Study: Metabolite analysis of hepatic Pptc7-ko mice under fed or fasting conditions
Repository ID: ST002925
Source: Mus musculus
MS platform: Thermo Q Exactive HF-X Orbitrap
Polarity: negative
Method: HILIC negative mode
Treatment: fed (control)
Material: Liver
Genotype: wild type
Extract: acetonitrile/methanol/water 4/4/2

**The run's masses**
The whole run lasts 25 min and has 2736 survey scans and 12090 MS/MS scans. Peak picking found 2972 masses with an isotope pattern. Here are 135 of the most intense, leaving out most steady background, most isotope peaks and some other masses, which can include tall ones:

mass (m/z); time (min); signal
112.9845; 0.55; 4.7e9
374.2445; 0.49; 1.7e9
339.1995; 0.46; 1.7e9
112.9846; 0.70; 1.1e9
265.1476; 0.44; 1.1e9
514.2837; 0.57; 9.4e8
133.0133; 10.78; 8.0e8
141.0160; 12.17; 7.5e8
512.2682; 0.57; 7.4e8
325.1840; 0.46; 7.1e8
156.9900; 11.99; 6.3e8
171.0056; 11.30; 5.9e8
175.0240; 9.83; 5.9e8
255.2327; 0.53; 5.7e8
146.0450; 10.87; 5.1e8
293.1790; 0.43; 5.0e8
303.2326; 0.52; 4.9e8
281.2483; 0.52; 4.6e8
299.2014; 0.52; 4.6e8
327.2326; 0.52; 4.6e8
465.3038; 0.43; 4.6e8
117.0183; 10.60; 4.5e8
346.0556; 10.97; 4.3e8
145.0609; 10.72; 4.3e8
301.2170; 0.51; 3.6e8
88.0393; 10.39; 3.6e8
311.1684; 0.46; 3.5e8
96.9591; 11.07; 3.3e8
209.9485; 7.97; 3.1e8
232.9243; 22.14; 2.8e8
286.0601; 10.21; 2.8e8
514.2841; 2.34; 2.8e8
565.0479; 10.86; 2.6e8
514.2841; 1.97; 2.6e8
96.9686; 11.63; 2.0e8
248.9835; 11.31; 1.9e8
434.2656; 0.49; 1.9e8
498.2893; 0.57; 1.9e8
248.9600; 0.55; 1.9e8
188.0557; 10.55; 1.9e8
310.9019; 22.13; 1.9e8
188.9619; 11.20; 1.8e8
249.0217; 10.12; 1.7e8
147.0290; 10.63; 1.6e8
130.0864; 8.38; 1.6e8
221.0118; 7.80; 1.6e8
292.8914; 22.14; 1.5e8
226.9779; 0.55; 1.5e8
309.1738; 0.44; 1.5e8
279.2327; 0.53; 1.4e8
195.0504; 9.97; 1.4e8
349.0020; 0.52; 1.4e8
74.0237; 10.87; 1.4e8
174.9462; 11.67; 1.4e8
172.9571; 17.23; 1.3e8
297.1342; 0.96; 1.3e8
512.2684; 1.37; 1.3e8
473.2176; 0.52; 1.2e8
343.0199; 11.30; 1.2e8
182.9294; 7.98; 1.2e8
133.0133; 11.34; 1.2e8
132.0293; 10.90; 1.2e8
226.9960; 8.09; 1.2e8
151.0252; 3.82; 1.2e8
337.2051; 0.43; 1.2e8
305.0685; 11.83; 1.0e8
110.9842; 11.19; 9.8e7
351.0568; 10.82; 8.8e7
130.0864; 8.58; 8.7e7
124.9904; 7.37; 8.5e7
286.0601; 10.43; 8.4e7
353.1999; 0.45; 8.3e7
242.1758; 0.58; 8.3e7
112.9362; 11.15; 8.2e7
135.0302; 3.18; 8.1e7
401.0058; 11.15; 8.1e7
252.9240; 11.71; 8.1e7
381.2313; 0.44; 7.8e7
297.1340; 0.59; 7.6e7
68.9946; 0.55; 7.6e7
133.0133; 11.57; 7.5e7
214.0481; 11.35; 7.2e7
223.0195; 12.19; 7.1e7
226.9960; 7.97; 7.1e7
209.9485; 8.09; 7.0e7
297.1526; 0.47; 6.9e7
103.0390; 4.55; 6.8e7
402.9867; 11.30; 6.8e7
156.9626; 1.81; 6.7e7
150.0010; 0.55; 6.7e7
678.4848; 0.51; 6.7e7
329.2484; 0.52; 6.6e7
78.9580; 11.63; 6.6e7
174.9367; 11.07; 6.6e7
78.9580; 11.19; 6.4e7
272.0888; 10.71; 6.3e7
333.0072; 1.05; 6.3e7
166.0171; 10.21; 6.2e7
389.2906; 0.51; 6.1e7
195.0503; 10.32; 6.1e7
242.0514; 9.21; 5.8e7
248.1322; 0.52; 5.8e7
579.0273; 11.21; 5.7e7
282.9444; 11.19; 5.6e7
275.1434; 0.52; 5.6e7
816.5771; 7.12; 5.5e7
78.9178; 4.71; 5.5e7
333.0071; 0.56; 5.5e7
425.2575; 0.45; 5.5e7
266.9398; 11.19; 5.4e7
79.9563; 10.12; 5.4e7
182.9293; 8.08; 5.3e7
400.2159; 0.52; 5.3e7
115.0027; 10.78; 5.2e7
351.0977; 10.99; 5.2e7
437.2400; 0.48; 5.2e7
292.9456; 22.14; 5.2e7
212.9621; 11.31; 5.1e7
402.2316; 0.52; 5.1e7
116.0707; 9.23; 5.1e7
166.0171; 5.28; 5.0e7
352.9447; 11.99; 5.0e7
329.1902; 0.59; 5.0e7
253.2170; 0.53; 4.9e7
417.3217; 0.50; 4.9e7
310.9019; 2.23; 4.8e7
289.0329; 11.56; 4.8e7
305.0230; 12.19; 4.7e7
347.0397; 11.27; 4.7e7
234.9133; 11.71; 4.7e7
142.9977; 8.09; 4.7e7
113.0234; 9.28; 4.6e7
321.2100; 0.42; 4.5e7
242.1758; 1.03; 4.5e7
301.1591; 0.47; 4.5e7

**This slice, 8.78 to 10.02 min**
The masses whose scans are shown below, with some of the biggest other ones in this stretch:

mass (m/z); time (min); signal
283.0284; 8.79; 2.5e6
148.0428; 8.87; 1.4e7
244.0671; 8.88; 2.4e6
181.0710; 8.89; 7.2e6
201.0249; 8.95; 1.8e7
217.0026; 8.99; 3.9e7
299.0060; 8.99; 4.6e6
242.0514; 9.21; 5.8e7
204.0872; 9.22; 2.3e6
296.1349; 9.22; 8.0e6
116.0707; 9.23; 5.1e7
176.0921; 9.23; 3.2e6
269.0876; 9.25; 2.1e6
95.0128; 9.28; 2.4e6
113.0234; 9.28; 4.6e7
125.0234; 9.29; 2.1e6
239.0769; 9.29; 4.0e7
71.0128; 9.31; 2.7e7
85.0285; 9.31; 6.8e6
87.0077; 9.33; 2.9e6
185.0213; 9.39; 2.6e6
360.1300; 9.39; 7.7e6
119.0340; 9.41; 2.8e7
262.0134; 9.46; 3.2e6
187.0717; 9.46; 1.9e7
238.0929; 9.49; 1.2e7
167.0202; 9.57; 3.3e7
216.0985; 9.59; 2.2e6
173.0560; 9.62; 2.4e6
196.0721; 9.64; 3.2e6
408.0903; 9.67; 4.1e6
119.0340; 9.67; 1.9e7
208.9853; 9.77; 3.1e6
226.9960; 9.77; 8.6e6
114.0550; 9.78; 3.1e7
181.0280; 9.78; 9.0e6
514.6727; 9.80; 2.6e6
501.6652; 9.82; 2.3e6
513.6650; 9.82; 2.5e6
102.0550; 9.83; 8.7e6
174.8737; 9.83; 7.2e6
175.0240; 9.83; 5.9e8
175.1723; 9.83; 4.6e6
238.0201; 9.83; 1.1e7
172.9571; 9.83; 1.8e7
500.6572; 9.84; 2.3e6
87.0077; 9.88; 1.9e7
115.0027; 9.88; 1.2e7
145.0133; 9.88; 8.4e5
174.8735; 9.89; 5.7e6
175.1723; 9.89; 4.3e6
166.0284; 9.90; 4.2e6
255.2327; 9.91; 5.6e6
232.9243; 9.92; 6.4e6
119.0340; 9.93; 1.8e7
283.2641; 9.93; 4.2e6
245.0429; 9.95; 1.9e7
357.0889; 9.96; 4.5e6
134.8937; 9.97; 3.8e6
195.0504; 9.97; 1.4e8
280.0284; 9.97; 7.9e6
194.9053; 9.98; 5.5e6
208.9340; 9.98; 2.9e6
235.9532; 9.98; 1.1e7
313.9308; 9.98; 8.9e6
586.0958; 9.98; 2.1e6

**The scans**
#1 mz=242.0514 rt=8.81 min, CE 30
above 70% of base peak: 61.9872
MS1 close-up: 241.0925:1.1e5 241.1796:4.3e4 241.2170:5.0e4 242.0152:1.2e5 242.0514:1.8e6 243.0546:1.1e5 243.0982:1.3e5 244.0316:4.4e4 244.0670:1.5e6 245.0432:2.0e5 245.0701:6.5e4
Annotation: Ion formula probably C6H12NO9-. This scan alone may not settle the call. (p = 0.72)

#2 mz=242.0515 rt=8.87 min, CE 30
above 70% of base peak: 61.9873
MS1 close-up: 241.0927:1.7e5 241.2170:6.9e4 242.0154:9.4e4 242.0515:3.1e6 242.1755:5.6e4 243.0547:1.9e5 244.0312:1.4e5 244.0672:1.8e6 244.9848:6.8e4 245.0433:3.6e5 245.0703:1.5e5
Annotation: Ion formula probably C6H12NO9-. This scan alone may not settle the call. (p = 0.72)

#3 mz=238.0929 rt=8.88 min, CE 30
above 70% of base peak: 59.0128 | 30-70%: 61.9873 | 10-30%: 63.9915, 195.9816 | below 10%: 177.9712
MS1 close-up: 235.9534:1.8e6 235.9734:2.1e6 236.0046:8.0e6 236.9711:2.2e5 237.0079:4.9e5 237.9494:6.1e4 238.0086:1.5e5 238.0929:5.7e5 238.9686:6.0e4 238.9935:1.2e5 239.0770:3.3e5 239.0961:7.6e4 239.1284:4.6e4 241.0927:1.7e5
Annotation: Ion formula C8H16NO7-; adduct and structure open. This scan alone may not settle the call. (p = 0.97).
Peak formulas, by exact mass: 59.0128 C2H3O2-

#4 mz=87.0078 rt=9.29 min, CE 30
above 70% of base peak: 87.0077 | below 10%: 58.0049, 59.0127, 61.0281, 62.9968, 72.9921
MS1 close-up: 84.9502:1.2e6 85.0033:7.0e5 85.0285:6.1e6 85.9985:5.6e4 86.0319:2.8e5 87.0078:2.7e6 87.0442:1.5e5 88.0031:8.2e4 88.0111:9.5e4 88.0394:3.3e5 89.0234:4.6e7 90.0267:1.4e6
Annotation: Mass differences fit CO to 59.0127. Formula: undetermined. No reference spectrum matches.

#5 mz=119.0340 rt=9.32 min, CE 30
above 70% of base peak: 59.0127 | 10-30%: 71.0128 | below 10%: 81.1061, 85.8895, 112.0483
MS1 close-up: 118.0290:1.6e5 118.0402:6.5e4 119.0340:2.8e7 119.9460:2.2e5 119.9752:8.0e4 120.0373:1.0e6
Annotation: Ion formula C4H7O4-; adduct and structure open. This scan alone may not settle the call. (p = 0.98).
Peak formulas, by exact mass: 71.0128 C3H3O2-; 59.0127 C2H3O2-

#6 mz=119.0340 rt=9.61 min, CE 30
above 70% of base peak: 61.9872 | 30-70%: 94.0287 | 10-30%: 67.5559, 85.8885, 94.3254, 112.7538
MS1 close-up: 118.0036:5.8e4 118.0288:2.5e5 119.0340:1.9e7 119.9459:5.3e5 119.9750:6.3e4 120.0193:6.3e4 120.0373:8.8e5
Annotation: Ion formula probably C4H7O4-. This ion alone may not settle the call. Some main peaks are unassigned, so the spectrum may be mixed.

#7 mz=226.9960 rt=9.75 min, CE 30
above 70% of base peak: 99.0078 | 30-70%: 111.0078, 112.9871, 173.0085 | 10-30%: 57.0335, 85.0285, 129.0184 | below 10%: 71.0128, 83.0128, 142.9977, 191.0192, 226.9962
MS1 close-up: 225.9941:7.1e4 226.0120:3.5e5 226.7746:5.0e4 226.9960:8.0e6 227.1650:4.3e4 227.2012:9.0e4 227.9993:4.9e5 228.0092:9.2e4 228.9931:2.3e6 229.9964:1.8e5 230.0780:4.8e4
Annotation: Likely formula C6H9ClO7 ([M-H]-, ion C6H8ClO7-). (p = 0.81).
Peak formulas, by exact mass: 226.9962 C6H8ClO7- precursor; 191.0192 C6H7O7-; 173.0085 C6H5O6-; 142.9977 C5H3O5-; 129.0184 C5H5O4-; 112.9871 C4HO4-; 111.0078 C5H3O3-; 99.0078 C4H3O3-; 85.0285 C4H5O2-; 83.0128 C4H3O2-; 71.0128 C3H3O2-; 57.0335 C3H5O-
Chance of each structure: O=C1OC(C(O)CO)C2(O)OC12O as [M+Cl]-, p=0.08; 5-[(1S)-1,2-dihydroxyethyl]-4-hydroperoxyoxolane-2,3-dione, O=C1OC(C(O)CO)C(OO)C1=O as [M+Cl]-, p=0.07; 5-[(1S)-1,2-dihydroxyethyl]-3,3-dihydroxyoxolane-2,4-dione, O=C1OC(C(O)CO)C(=O)C1(O)O as [M+Cl]-, p=0.06; O=C(O)C(O)C(O)C(Cl)C(O)C(=O)O as [M-H]- (in silico), p=0.04; none of these, p=0.75

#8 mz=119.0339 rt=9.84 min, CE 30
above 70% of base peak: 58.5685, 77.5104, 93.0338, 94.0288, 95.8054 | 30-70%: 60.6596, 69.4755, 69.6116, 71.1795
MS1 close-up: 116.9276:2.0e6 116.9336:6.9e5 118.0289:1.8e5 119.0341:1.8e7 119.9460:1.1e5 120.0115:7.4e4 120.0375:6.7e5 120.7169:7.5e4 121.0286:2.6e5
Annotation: Ion formula probably C4H7O4-. This ion alone may not settle the call. Some main peaks are unassigned, so the spectrum may be mixed.

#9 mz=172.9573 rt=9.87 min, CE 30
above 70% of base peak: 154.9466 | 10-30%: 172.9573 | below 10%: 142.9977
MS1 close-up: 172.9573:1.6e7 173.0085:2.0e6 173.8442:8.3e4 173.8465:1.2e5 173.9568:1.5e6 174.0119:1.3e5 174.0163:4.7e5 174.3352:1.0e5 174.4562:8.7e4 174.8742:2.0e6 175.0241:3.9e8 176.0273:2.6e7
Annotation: Likely inorganic or metal-containing ion. (p = 0.80)

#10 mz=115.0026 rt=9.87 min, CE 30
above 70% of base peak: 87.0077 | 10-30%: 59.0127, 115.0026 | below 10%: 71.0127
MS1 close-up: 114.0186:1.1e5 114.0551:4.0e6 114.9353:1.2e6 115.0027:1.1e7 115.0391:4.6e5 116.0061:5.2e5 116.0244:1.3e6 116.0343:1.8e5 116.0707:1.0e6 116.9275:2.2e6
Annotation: Mass differences fit CO to 87.0077. Formula: undetermined. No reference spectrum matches.

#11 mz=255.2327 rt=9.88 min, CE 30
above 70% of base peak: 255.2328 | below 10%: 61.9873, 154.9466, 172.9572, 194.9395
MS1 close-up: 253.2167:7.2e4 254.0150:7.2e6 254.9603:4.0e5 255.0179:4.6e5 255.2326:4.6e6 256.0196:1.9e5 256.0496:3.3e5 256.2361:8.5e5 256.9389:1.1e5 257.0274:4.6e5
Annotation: Ion formula probably C16H31O2-.

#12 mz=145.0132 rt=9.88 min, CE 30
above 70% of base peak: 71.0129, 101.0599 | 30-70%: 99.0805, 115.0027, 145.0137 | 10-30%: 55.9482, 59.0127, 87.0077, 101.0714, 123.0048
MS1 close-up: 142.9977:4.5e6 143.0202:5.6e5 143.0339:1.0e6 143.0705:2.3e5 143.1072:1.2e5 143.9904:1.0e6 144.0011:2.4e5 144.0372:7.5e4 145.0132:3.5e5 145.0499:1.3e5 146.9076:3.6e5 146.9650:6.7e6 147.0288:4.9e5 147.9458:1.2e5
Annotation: Ion formula C5H5O5-; adduct and structure open.

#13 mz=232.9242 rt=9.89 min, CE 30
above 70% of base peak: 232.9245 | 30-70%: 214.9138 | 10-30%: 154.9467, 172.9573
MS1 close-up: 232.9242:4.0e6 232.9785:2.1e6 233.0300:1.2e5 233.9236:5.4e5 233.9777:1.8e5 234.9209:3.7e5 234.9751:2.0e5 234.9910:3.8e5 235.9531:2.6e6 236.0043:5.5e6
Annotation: Likely inorganic or metal-containing ion. (p = 0.80)

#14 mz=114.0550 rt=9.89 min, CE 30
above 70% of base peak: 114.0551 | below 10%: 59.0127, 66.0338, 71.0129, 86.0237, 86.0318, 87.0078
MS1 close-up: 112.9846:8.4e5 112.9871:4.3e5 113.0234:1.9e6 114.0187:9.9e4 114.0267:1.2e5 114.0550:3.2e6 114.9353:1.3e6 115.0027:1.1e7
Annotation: Likely formula C5H9NO2 ([M-H]-, ion C5H8NO2-).

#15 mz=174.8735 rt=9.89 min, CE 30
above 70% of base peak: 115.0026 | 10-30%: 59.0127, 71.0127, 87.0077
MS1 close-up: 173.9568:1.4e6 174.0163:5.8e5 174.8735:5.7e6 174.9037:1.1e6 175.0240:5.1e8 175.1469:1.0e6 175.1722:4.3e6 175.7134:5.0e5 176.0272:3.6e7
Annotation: Formula: undetermined. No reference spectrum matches. The spectrum may be mixed.

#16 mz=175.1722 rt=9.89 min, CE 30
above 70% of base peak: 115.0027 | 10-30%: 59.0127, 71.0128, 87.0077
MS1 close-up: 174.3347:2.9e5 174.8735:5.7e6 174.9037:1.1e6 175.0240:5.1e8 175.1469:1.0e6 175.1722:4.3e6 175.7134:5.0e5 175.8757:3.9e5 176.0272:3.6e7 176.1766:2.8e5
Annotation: Formula: undetermined. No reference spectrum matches. The spectrum may be mixed.

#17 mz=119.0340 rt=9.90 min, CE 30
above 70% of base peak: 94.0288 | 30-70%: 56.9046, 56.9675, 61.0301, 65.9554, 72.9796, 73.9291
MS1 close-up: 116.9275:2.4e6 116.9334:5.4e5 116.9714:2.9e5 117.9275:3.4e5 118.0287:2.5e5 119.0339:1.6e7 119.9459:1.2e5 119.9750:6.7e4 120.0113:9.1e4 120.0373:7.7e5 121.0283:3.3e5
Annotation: Ion formula probably C4H7O4-. This ion alone may not settle the call. Some main peaks are unassigned, so the spectrum may be mixed.

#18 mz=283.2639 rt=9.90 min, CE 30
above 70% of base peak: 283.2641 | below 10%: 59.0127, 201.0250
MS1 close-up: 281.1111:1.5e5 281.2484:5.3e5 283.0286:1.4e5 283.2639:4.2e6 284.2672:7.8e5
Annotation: Ion formula C18H35O2-; adduct and structure open.

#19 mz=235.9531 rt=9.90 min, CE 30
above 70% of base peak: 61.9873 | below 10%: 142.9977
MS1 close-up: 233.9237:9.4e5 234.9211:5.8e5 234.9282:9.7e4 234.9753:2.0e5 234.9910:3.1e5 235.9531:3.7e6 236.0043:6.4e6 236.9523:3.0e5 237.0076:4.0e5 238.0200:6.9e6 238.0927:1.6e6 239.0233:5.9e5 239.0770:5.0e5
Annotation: Likely inorganic or metal-containing ion. This scan alone may not settle the call. (p = 0.78) The spectrum may be mixed.

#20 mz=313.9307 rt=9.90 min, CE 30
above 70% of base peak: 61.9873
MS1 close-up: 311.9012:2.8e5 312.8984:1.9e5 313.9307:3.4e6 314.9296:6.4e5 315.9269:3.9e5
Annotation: Likely inorganic or metal-containing ion. (p = 0.80)

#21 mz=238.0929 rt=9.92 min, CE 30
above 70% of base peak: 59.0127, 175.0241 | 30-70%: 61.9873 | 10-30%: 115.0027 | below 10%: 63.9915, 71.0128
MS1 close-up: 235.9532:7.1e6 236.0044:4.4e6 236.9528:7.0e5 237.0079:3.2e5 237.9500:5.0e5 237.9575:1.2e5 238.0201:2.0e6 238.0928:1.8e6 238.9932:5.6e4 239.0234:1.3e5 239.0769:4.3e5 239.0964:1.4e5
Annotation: Ion formula probably C8H16NO7-. This scan alone may not settle the call. (p = 0.74) The spectrum may be mixed.
Peak formulas, by exact mass: 175.0241 C6H7O6-; 115.0027 C4H3O4-; 71.0128 C3H3O2-; 59.0127 C2H3O2-

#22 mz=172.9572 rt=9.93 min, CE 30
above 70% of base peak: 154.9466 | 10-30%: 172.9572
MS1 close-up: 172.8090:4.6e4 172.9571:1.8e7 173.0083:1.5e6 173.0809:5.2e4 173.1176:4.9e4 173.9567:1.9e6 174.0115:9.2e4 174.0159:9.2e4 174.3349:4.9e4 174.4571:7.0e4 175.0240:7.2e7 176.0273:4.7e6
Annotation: Likely inorganic or metal-containing ion. (p = 0.80)

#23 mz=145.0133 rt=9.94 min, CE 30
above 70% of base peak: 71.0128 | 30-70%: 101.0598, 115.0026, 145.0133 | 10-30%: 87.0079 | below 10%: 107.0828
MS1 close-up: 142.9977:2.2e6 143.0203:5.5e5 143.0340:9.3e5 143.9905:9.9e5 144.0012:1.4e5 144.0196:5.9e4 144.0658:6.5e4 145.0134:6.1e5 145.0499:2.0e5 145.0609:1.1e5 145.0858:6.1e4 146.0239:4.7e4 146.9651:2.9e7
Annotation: Ion formula probably C5H5O5-. (p = 0.83).
Peak formulas, by exact mass: 145.0133 C5H5O5- precursor; 115.0026 C4H3O4-; 87.0079 C3H3O3-; 71.0128 C3H3O2-

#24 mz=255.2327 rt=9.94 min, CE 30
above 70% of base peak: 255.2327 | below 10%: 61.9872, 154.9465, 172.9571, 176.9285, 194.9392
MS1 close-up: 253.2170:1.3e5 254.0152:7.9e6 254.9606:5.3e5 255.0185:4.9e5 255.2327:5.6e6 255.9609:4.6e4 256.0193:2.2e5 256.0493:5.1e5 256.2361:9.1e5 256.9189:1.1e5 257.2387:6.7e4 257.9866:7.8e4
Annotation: Ion formula C16H31O2-; adduct and structure open.

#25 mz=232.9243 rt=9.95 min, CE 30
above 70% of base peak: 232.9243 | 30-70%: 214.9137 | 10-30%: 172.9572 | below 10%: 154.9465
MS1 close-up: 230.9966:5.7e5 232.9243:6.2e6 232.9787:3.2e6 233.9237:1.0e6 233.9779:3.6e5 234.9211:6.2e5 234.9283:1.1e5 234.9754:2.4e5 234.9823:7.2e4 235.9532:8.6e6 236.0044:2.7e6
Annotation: Likely inorganic or metal-containing ion. (p = 0.80)

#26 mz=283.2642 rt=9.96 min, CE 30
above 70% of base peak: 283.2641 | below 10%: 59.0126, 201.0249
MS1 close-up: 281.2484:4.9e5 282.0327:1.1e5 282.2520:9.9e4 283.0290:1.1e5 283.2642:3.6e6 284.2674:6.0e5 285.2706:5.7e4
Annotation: Ion formula C18H35O2-; adduct and structure open.

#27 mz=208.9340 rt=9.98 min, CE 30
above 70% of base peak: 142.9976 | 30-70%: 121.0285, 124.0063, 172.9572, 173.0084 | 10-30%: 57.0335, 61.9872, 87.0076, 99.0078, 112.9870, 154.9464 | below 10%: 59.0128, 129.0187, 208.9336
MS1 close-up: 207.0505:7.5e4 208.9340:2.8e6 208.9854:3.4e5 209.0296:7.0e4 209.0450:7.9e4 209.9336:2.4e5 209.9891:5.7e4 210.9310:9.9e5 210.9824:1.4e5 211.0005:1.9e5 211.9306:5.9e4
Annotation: Mass differences fit HCl to 172.9572. Formula: undetermined. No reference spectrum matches.

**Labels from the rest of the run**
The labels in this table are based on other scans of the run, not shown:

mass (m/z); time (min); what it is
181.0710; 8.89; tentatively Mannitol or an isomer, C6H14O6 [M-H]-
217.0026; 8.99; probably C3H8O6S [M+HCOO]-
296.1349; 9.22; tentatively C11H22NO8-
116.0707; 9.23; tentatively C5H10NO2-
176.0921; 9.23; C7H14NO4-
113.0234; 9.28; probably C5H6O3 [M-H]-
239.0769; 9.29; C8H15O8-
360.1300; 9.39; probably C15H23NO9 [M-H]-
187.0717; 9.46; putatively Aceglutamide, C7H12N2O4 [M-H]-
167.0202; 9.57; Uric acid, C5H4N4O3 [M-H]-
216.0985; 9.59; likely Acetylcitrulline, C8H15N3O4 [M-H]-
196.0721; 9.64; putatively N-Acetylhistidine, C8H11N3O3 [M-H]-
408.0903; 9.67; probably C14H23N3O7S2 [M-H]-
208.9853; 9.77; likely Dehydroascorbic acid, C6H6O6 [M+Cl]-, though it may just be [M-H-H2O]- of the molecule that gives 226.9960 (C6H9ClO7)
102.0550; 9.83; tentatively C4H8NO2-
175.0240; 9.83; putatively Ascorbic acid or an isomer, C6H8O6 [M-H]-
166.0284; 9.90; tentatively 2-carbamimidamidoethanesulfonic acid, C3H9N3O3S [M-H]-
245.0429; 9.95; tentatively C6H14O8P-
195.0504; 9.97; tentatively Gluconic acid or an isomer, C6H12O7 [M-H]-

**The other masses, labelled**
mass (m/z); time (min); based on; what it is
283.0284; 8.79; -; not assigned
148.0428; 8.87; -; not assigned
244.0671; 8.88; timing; probably [M+NO3]- of the molecule that gives 181.0710 (tentatively Mannitol or an isomer)
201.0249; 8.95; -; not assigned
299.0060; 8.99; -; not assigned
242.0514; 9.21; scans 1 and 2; tentatively C6H12NO9-
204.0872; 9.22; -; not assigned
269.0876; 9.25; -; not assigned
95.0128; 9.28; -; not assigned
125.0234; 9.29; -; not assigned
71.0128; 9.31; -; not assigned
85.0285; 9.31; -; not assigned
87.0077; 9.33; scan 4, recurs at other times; not assigned (perhaps background, or a peak's tail)
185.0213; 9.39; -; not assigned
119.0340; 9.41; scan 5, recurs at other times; probably C4H7O4- (perhaps background, or a peak's tail)
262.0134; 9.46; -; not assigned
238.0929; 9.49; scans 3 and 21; probably C8H16NO7-
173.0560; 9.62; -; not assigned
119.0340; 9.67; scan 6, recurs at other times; tentatively C4H7O4- (the spectrum may be mixed) (perhaps background, or a peak's tail)
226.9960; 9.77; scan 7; probably C6H9ClO7 [M-H]-
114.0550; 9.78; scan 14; probably C5H9NO2 [M-H]-
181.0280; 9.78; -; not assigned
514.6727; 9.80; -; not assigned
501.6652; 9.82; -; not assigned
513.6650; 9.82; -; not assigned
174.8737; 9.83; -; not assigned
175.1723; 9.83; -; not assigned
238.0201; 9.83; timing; probably [M+NO3]- of the molecule that gives 175.0240 (putatively Ascorbic acid or an isomer)
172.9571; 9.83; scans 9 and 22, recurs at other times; probably an inorganic or metal-containing ion (perhaps background, or a peak's tail)
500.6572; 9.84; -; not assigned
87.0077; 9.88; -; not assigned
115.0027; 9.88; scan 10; not assigned
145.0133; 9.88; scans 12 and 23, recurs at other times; probably C5H5O5- (perhaps background, or a peak's tail)
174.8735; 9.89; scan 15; not assigned
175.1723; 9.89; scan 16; not assigned
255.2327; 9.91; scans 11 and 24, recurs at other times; tentatively C16H31O2- (perhaps background, or a peak's tail)
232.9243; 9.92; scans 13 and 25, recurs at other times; probably an inorganic or metal-containing ion (perhaps background, or a peak's tail)
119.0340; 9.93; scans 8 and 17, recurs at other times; tentatively C4H7O4- (the spectrum may be mixed) (perhaps background, or a peak's tail)
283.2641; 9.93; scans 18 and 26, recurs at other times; probably C18H35O2- (perhaps background, or a peak's tail)
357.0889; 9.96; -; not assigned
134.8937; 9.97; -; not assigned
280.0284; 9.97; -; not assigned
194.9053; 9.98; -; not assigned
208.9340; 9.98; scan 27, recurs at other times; not assigned (perhaps background, or a peak's tail)
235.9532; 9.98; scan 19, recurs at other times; probably an inorganic or metal-containing ion (perhaps background, or a peak's tail)
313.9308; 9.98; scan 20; probably an inorganic or metal-containing ion
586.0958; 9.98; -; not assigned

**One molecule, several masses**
- At 8.89 min, 2 masses probably come from one molecule, tentatively Mannitol or an isomer (C6H14O6): 181.0710 [M-H]- and 244.0671 [M+NO3]-.
- At 9.83 min, 2 masses probably come from one molecule, putatively Ascorbic acid or an isomer (C6H8O6): 175.0240 [M-H]- and 238.0201 [M+NO3]-.